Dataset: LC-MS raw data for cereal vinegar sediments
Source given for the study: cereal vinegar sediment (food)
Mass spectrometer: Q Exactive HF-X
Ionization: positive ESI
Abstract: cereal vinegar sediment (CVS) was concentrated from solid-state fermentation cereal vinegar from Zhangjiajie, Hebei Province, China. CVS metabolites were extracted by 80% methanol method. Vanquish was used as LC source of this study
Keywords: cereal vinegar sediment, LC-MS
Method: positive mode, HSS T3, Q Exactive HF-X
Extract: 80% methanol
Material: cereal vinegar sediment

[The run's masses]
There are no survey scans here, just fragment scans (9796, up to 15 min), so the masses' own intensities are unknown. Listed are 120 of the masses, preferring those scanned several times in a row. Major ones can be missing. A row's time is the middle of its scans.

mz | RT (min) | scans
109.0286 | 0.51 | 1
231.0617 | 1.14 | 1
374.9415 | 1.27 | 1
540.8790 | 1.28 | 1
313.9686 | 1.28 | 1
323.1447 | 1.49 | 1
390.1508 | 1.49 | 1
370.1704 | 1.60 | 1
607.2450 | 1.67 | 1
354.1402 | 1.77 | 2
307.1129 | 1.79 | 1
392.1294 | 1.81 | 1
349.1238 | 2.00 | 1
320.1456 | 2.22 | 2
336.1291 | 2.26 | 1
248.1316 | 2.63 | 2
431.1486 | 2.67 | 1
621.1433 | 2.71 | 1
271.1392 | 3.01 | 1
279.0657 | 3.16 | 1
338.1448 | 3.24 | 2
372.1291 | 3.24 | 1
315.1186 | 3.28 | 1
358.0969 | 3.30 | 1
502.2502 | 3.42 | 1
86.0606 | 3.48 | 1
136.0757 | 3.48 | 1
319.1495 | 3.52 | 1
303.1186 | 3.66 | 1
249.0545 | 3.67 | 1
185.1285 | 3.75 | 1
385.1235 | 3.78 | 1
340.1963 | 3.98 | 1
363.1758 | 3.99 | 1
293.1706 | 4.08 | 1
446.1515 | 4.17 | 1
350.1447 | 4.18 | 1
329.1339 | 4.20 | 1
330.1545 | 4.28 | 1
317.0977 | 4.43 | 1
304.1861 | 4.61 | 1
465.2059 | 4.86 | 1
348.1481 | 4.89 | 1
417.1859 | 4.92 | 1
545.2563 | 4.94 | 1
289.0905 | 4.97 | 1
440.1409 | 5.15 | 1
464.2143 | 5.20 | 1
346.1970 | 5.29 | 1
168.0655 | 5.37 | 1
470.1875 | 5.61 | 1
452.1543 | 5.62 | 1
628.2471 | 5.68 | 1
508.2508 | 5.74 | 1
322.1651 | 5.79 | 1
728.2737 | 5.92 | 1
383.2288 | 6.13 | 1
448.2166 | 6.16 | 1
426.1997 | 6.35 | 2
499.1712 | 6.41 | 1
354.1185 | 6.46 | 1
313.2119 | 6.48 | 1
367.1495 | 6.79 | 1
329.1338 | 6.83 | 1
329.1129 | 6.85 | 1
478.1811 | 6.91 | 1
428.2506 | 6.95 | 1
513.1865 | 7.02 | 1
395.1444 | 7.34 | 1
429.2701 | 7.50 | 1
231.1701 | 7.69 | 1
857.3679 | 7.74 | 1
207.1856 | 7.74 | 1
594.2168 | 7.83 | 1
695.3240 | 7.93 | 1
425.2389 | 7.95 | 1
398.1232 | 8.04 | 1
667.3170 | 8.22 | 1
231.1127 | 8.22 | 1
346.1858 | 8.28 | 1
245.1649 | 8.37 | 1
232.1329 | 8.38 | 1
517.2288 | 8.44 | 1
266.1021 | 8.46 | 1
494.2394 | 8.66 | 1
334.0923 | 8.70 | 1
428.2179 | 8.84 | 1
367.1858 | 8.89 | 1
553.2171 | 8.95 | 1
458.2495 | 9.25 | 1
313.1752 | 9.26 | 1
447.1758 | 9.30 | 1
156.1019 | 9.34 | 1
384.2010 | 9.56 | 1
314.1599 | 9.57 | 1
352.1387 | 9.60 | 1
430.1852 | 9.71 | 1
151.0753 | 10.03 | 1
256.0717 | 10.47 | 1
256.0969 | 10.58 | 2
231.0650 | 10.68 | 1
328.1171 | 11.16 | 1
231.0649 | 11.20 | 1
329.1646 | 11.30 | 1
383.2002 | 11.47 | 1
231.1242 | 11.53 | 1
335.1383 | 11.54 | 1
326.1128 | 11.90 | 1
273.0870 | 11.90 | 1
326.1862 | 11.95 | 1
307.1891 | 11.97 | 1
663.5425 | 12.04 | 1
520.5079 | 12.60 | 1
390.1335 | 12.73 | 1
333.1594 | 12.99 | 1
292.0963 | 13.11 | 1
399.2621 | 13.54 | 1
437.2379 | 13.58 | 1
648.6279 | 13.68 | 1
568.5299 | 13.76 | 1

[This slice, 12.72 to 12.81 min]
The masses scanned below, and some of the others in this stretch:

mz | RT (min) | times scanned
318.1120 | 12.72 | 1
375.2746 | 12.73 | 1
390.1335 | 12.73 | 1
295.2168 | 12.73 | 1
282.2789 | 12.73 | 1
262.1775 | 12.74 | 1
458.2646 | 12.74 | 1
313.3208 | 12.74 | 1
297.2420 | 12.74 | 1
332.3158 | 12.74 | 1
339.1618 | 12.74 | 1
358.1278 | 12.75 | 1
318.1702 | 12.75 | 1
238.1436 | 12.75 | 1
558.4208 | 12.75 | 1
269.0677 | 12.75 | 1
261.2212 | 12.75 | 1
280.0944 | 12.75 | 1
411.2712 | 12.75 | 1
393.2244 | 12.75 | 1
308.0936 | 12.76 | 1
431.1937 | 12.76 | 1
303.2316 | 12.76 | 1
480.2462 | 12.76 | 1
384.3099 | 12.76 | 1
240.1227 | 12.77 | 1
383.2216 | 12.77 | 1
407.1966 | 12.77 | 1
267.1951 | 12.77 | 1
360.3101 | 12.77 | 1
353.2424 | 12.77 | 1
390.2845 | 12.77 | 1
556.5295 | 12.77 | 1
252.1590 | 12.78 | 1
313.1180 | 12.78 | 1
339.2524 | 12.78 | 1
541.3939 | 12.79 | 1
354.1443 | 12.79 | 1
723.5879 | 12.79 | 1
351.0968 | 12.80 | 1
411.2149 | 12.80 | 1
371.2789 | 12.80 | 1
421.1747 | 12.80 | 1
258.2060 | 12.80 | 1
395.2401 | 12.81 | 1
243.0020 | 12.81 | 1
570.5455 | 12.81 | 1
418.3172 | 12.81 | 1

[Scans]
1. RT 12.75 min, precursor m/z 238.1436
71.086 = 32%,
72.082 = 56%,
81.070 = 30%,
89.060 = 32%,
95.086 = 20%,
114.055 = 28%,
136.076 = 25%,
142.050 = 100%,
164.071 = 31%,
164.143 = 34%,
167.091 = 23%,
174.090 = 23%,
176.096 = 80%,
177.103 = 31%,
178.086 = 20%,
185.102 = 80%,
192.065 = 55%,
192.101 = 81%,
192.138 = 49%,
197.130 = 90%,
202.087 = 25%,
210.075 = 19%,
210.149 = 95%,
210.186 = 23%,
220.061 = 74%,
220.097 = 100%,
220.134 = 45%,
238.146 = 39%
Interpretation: The ion is C13H20NO3+.

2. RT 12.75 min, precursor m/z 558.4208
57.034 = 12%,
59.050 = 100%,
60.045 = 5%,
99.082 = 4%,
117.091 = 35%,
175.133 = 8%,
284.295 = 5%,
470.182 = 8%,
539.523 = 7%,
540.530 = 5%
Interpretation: [M+NH4]+ of C27H56O10: PPG (9), CC(O)COC(C)COC(C)COC(C)COC(C)COC(C)COC(C)COC(C)COC(C)CO. Estimated probability 0.96. Likely class: Organooxygen compounds.
Fragment ions: 284.295: C18H38NO+; 175.133: C9H19O3+; 117.091: C6H13O2+; 99.082: C6H11O+; 59.050: C3H7O+; 57.034: C3H5O+
Candidates for C27H56O10 [M+NH4]+, with the chance of each: PPG (9), CC(O)COC(C)COC(C)COC(C)COC(C)COC(C)COC(C)COC(C)COC(C)CO 0.96; something else 0.04

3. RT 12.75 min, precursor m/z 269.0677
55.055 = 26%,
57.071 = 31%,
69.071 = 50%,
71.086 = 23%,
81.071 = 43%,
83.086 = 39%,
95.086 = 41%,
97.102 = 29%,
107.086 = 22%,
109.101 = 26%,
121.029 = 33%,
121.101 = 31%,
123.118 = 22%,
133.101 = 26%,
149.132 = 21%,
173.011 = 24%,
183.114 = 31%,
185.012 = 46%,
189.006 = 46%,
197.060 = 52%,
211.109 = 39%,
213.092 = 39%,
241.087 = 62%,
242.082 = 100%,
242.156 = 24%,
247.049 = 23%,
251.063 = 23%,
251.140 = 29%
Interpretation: Fragments with one fitting formula: 133.101 C10H13+, 121.101 C9H13+, 109.101 C8H13+, 107.086 C8H11+, 97.102 C7H13+, 95.086 C7H11+, 83.086 C6H11+, 81.071 C6H9+, 71.086 C5H11+, 69.071 C5H9+, 57.071 C4H9+. No formula scored well. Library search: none.

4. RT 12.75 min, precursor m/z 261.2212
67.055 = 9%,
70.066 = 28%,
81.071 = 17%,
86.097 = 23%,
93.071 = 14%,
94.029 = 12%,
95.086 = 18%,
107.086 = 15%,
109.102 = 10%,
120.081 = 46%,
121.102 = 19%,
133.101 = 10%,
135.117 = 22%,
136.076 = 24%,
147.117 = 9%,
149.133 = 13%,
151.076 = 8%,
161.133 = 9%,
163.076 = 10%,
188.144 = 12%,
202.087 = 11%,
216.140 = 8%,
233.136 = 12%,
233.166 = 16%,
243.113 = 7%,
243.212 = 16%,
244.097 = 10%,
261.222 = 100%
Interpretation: Neutral losses: H2O to 243.212. Fragments with one fitting formula: 161.133 C12H17+, 149.133 C11H17+, 147.117 C11H15+, 135.117 C10H15+, 133.101 C10H13+, 121.102 C9H13+, 109.102 C8H13+, 107.086 C8H11+, 95.086 C7H11+, 93.071 C7H9+, 81.071 C6H9+, 67.055 C5H7+. No formula scored well. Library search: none.

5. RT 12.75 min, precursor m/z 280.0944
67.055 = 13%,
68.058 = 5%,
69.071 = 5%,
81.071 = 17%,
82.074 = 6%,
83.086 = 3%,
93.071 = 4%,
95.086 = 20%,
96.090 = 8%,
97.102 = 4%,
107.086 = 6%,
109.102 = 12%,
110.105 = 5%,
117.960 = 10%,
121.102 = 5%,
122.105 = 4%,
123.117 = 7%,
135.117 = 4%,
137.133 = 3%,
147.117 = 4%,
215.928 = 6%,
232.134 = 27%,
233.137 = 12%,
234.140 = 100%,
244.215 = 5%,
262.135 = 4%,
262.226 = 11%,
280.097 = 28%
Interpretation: Ion formula probably C15H15NNaO3+. This ion alone may not settle the call.

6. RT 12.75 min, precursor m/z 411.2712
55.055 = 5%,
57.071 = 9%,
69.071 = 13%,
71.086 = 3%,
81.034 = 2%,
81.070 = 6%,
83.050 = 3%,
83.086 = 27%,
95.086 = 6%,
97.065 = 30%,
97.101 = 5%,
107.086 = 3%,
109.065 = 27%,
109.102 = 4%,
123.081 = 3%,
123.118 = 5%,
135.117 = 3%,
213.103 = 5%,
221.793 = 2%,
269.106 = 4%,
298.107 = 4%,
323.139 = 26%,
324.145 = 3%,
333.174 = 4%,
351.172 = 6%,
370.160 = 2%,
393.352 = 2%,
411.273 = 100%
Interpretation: Fragments with one fitting formula: 135.117 C10H15+, 123.118 C9H15+, 123.081 C8H11O+, 109.102 C8H13+, 109.065 C7H9O+, 107.086 C8H11+, 97.101 C7H13+, 97.065 C6H9O+, 95.086 C7H11+, 83.086 C6H11+, 83.050 C5H7O+, 81.070 C6H9+, 81.034 C5H5O+, 71.086 C5H11+, 69.071 C5H9+. No formula scored well. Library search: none.

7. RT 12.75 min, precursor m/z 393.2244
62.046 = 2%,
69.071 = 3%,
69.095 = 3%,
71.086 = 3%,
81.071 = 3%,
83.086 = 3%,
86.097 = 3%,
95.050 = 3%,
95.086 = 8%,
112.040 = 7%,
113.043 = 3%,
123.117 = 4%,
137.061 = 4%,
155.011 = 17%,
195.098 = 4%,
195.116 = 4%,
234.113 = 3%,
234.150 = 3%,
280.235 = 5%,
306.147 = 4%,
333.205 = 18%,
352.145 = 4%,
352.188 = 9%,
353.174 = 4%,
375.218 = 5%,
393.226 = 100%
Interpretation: Neutral losses: C2H4O2 to 333.205. Fragments with one fitting formula: 137.061 C8H9O2+, 123.117 C9H15+, 112.040 C5H6NO2+, 95.086 C7H11+, 95.050 C6H7O+, 86.097 C5H12N+, 83.086 C6H11+, 81.071 C6H9+, 71.086 C5H11+, 69.071 C5H9+. Possible markers: 86.097 (leucine or isoleucine immonium). No formula scored well. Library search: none.

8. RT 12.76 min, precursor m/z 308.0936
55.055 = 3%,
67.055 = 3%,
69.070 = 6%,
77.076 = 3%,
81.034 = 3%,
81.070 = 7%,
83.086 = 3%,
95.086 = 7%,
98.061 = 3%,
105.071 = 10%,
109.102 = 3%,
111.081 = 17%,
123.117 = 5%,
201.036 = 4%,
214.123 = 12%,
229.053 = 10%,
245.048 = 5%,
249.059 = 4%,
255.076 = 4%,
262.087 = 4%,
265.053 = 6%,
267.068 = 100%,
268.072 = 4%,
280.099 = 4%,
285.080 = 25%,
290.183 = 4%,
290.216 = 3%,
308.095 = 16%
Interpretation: Fragments with one fitting formula: 123.117 C9H15+, 111.081 C7H11O+, 105.071 C8H9+, 95.086 C7H11+, 81.070 C6H9+, 69.070 C5H9+. No formula scored well. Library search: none.

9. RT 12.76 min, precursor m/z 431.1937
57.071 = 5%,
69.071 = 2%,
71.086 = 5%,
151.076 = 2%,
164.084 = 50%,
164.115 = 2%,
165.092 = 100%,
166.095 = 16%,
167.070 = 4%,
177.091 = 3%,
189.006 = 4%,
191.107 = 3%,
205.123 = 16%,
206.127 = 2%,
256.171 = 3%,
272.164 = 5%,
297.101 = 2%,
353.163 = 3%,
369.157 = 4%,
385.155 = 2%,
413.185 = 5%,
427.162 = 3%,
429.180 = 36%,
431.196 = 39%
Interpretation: Fragments with one fitting formula: 57.071 C4H9+. Ranked ion formulas (unconfirmed): C21H27N4O6+ 0.09. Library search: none.

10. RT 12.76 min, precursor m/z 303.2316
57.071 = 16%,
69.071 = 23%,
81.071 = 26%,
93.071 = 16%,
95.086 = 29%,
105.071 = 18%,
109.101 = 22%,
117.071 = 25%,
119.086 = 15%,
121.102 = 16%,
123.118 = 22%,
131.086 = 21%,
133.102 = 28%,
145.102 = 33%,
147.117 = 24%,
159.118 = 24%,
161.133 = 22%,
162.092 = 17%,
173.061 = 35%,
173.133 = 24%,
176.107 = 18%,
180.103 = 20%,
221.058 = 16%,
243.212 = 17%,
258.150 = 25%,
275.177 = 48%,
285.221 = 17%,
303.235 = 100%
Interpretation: The ion is C20H31O2+. Estimated probability 0.99.
Fragment ions: 303.235: C20H31O2+ (precursor); 285.221: C20H29O+; 243.212: C18H27+; 173.133: C13H17+; 161.133: C12H17+; 159.118: C12H15+; 147.117: C11H15+; 145.102: C11H13+; 133.102: C10H13+; 131.086: C10H11+; 123.118: C9H15+; 121.102: C9H13+; 119.086: C9H11+; 117.071: C9H9+; 109.101: C8H13+; 105.071: C8H9+; 95.086: C7H11+; 93.071: C7H9+; 81.071: C6H9+; 69.071: C5H9+; 57.071: C4H9+

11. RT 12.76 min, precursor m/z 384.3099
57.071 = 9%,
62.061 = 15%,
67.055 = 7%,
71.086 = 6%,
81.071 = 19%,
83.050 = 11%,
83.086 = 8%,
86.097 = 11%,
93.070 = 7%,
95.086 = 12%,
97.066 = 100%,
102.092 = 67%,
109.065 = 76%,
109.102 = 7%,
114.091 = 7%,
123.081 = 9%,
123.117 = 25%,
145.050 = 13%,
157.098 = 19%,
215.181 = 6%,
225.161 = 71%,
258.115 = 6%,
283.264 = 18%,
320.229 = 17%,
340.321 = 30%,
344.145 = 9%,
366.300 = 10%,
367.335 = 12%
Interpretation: Ion formula probably C22H42NO4+. Estimated probability 0.90.
Fragment ions: 340.321: C21H42NO2+; 283.264: C18H35O2+; 145.050: C6H9O4+; 123.117: C9H15+; 123.081: C8H11O+; 114.091: C6H12NO+; 109.102: C8H13+; 109.065: C7H9O+; 102.092: C5H12NO+; 97.066: C6H9O+; 95.086: C7H11+; 93.070: C7H9+; 86.097: C5H12N+; 83.086: C6H11+; 83.050: C5H7O+; 81.071: C6H9+; 71.086: C5H11+; 67.055: C5H7+; 62.061: C2H8NO+; 57.071: C4H9+

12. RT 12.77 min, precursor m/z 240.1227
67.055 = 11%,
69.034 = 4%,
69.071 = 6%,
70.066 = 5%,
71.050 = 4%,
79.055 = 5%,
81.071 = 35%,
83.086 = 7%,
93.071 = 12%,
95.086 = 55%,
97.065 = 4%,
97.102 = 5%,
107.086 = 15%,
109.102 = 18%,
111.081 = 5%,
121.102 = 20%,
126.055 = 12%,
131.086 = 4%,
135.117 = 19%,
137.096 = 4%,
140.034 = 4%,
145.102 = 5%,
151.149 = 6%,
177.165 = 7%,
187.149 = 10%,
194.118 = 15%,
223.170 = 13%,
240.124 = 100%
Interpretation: The ion is C12H18NO4+. Estimated probability 0.99.
Fragment ions: 240.124: C12H18NO4+ (precursor); 194.118: C11H16NO2+; 145.102: C11H13+; 140.034: C6H6NO3+; 137.096: C9H13O+; 135.117: C10H15+; 131.086: C10H11+; 126.055: C6H8NO2+; 121.102: C9H13+; 111.081: C7H11O+; 109.102: C8H13+; 107.086: C8H11+; 97.102: C7H13+; 97.065: C6H9O+; 95.086: C7H11+; 93.071: C7H9+; 83.086: C6H11+; 81.071: C6H9+; 79.055: C6H7+; 71.050: C4H7O+; 70.066: C4H8N+; 69.071: C5H9+; 69.034: C4H5O+; 67.055: C5H7+

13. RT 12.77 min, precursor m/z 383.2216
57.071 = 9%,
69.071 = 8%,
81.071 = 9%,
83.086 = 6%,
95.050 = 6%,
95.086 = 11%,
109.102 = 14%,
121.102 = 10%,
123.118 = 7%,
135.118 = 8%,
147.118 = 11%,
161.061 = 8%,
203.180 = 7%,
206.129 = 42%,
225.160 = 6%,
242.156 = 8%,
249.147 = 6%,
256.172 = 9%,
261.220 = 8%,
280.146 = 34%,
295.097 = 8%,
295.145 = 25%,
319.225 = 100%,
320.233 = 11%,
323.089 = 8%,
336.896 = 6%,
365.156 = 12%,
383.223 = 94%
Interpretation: Fragments with one fitting formula: 147.118 C11H15+, 135.118 C10H15+, 121.102 C9H13+, 109.102 C8H13+, 95.086 C7H11+, 95.050 C6H7O+, 83.086 C6H11+, 81.071 C6H9+, 69.071 C5H9+, 57.071 C4H9+. No formula scored well. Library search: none.

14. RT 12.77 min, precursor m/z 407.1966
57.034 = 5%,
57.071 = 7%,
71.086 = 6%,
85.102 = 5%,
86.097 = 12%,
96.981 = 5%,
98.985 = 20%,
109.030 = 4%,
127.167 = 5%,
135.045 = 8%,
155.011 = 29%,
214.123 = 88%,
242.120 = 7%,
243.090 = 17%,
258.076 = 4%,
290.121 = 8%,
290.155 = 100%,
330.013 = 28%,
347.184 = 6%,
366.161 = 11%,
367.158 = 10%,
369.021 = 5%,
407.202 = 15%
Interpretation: Fragments with one fitting formula: 86.097 C5H12N+, 85.102 C6H13+, 71.086 C5H11+, 57.071 C4H9+. No formula scored well. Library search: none.

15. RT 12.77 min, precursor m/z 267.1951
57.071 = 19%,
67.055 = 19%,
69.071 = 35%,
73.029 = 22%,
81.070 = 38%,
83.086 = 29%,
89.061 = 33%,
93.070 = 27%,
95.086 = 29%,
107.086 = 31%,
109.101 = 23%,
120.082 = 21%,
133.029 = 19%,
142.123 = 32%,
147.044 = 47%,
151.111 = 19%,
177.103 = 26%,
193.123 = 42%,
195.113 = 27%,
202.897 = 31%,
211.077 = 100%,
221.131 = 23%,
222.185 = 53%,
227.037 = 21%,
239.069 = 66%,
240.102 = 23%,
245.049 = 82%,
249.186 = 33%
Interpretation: Neutral losses: H2O to 249.186. Fragments with one fitting formula: 109.101 C8H13+, 107.086 C8H11+, 95.086 C7H11+, 93.070 C7H9+, 89.061 C4H9O2+, 83.086 C6H11+, 81.070 C6H9+, 73.029 C3H5O2+, 69.071 C5H9+, 67.055 C5H7+, 57.071 C4H9+. Possible markers: 89.061 (polyethylene glycol unit). No formula scored well. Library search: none.

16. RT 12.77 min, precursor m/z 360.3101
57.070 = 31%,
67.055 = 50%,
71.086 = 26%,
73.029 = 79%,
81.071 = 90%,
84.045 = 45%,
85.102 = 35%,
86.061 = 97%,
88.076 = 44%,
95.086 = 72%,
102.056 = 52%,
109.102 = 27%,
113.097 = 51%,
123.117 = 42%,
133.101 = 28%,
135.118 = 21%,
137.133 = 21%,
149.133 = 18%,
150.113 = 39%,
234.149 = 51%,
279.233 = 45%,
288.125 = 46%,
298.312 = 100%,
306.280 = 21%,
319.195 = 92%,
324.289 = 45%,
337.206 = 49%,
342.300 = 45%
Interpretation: The ion is C20H42NO4+. Estimated probability 0.96.
Fragment ions: 306.280: C20H36NO+; 298.312: C19H40NO+; 279.233: C18H31O2+; 150.113: C6H16NO3+; 149.133: C11H17+; 137.133: C10H17+; 135.118: C10H15+; 133.101: C10H13+; 123.117: C9H15+; 113.097: C7H13O+; 109.102: C8H13+; 102.056: C4H8NO2+; 95.086: C7H11+; 88.076: C4H10NO+; 86.061: C4H8NO+; 85.102: C6H13+; 84.045: C4H6NO+; 81.071: C6H9+; 73.029: C3H5O2+; 71.086: C5H11+; 67.055: C5H7+; 57.070: C4H9+

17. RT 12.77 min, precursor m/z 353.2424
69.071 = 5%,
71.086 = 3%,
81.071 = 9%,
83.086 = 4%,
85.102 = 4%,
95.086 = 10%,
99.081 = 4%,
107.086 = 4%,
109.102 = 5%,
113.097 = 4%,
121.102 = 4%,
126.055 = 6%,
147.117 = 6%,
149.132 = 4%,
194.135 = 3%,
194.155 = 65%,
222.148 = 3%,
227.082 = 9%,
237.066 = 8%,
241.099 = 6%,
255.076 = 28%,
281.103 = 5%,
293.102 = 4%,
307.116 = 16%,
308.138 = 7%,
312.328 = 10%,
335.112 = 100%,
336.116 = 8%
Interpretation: Fragments with one fitting formula: 147.117 C11H15+, 126.055 C6H8NO2+, 95.086 C7H11+, 81.071 C6H9+. No formula scored well. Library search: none.

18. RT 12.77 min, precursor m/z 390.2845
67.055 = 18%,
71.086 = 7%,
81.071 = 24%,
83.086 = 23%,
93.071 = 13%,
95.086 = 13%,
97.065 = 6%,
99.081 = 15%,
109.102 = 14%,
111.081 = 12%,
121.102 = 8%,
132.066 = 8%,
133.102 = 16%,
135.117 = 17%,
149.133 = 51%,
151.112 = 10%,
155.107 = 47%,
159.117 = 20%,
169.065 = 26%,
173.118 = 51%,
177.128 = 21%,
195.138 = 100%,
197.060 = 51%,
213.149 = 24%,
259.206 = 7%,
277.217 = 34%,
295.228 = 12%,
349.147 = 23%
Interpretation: C20H40NO6+; most likely C20H36O6 as [M+NH4]+. No structure assigned. Estimated probability 0.84.
Fragment ions: 295.228: C18H31O3+; 277.217: C18H29O2+; 213.149: C12H21O3+; 195.138: C12H19O2+; 177.128: C12H17O+; 173.118: C9H17O3+; 169.065: C12H9O+; 159.117: C12H15+; 155.107: C9H15O2+; 151.112: C10H15O+; 149.133: C11H17+; 135.117: C10H15+; 133.102: C10H13+; 121.102: C9H13+; 111.081: C7H11O+; 109.102: C8H13+; 99.081: C6H11O+; 97.065: C6H9O+; 95.086: C7H11+; 93.071: C7H9+; 83.086: C6H11+; 81.071: C6H9+; 71.086: C5H11+; 67.055: C5H7+

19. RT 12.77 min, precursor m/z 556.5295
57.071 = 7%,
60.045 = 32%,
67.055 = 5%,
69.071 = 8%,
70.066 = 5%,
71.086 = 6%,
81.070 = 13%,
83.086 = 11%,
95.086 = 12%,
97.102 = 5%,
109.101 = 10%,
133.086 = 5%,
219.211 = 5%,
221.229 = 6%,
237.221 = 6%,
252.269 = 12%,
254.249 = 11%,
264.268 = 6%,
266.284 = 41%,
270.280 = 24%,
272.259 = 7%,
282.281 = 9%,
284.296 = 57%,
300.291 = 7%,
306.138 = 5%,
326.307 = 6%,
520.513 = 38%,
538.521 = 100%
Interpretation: Probably Cer 34:0;O3, C34H69NO4, as [M+H]+. Estimated probability 0.88.
Fragment ions: 538.521: C34H68NO3+; 520.513: C34H66NO2+; 326.307: C20H40NO2+; 300.291: C18H38NO2+; 284.296: C18H38NO+; 282.281: C18H36NO+; 272.259: C16H34NO2+; 270.280: C17H36NO+; 266.284: C18H36N+; 254.249: C16H32NO+; 219.211: C16H27+; 109.101: C8H13+; 97.102: C7H13+; 95.086: C7H11+; 83.086: C6H11+; 81.070: C6H9+; 71.086: C5H11+; 70.066: C4H8N+; 69.071: C5H9+; 67.055: C5H7+; 60.045: C2H6NO+; 57.071: C4H9+

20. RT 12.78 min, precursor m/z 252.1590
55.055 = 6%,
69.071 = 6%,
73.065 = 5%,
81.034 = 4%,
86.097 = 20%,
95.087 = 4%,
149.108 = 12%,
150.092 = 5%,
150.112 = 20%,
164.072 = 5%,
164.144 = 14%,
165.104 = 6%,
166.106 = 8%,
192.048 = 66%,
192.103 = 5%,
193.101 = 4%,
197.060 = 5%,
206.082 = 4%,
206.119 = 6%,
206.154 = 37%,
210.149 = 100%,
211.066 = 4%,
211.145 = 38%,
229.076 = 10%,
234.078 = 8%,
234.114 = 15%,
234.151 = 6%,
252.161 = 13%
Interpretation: C14H22NO3+; most likely C14H21NO3 as [M+H]+. No structure assigned.

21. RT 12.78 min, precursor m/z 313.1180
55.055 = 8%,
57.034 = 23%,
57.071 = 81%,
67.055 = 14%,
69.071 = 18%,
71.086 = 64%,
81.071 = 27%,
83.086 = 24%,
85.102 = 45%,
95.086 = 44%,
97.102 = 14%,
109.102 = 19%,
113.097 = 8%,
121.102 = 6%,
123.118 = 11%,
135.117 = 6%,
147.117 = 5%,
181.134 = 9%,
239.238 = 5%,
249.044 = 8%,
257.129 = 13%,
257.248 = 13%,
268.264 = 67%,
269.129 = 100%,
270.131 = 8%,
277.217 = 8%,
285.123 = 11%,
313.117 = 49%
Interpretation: Neutral losses: CO2 to 269.129. Fragments with one fitting formula: 135.117 C10H15+, 123.118 C9H15+, 121.102 C9H13+, 113.097 C7H13O+, 109.102 C8H13+, 97.102 C7H13+, 95.086 C7H11+, 85.102 C6H13+, 83.086 C6H11+, 81.071 C6H9+, 71.086 C5H11+, 69.071 C5H9+, 67.055 C5H7+, 57.071 C4H9+, 57.034 C3H5O+. No formula scored well. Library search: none.

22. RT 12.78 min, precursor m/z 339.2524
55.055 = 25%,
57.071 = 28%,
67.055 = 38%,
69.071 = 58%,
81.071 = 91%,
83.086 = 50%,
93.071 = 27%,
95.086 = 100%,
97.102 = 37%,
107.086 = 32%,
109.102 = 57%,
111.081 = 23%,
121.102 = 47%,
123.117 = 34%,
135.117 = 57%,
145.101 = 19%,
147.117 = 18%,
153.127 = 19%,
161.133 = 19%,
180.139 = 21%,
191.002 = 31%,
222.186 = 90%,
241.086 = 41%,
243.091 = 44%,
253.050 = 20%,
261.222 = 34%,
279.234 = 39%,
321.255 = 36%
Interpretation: The ion is C20H35O4+. Estimated probability 1.00.
Fragment ions: 279.234: C18H31O2+; 261.222: C18H29O+; 161.133: C12H17+; 153.127: C10H17O+; 147.117: C11H15+; 145.101: C11H13+; 135.117: C10H15+; 123.117: C9H15+; 121.102: C9H13+; 111.081: C7H11O+; 109.102: C8H13+; 107.086: C8H11+; 97.102: C7H13+; 95.086: C7H11+; 93.071: C7H9+; 83.086: C6H11+; 81.071: C6H9+; 69.071: C5H9+; 67.055: C5H7+; 57.071: C4H9+; 55.055: C4H7+

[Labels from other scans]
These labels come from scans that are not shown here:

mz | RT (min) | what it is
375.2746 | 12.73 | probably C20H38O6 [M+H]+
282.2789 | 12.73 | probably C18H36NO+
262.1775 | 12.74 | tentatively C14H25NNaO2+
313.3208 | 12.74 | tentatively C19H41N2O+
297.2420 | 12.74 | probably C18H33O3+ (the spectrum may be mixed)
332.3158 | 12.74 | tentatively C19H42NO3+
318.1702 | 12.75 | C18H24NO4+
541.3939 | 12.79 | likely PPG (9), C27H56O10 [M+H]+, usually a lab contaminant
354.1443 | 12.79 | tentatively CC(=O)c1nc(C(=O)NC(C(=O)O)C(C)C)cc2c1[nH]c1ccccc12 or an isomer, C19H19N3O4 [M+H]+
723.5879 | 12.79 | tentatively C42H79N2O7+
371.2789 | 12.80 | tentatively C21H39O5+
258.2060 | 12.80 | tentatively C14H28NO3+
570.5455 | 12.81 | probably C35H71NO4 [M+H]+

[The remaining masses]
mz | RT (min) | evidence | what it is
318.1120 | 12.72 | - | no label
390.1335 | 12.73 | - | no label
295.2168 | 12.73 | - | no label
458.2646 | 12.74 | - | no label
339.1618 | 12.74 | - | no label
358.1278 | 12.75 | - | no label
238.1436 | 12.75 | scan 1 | probably C13H20NO3+
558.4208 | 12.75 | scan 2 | PPG (9), C27H56O10 [M+NH4]+, usually a lab contaminant
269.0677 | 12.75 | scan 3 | no label
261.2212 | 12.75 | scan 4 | no label
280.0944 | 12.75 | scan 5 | tentatively C15H15NNaO3+
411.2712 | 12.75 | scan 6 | no label
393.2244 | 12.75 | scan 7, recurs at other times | no label (perhaps background, or a peak's tail)
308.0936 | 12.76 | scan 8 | no label
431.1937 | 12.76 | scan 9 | no label
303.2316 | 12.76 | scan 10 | C20H31O2+
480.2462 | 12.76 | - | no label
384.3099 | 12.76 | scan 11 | tentatively C22H42NO4+
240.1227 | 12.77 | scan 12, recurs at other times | C12H18NO4+ (perhaps background, or a peak's tail)
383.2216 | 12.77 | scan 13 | no label
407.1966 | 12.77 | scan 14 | no label
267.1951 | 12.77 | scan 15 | no label
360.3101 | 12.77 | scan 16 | C20H42NO4+
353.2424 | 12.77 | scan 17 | no label
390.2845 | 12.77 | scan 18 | probably C20H36O6 [M+NH4]+
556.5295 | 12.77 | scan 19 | likely Cer 34:0;O3, C34H69NO4 [M+H]+
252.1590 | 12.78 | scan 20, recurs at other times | probably C14H21NO3 [M+H]+ (perhaps background, or a peak's tail)
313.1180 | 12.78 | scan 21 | no label
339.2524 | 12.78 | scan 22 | C20H35O4+
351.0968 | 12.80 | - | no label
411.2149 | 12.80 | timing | probably [M+K]+ of the molecule that gives 390.2845 (C20H36O6)
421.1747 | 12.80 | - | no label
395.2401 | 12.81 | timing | probably [M+Na]+ of the molecule that gives 390.2845 (C20H36O6)
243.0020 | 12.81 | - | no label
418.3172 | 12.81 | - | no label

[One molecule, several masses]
- At 12.77 min, 3 masses probably come from one molecule, C20H36O6: 390.2845 [M+NH4]+, 395.2401 [M+Na]+ and 411.2149 [M+K]+.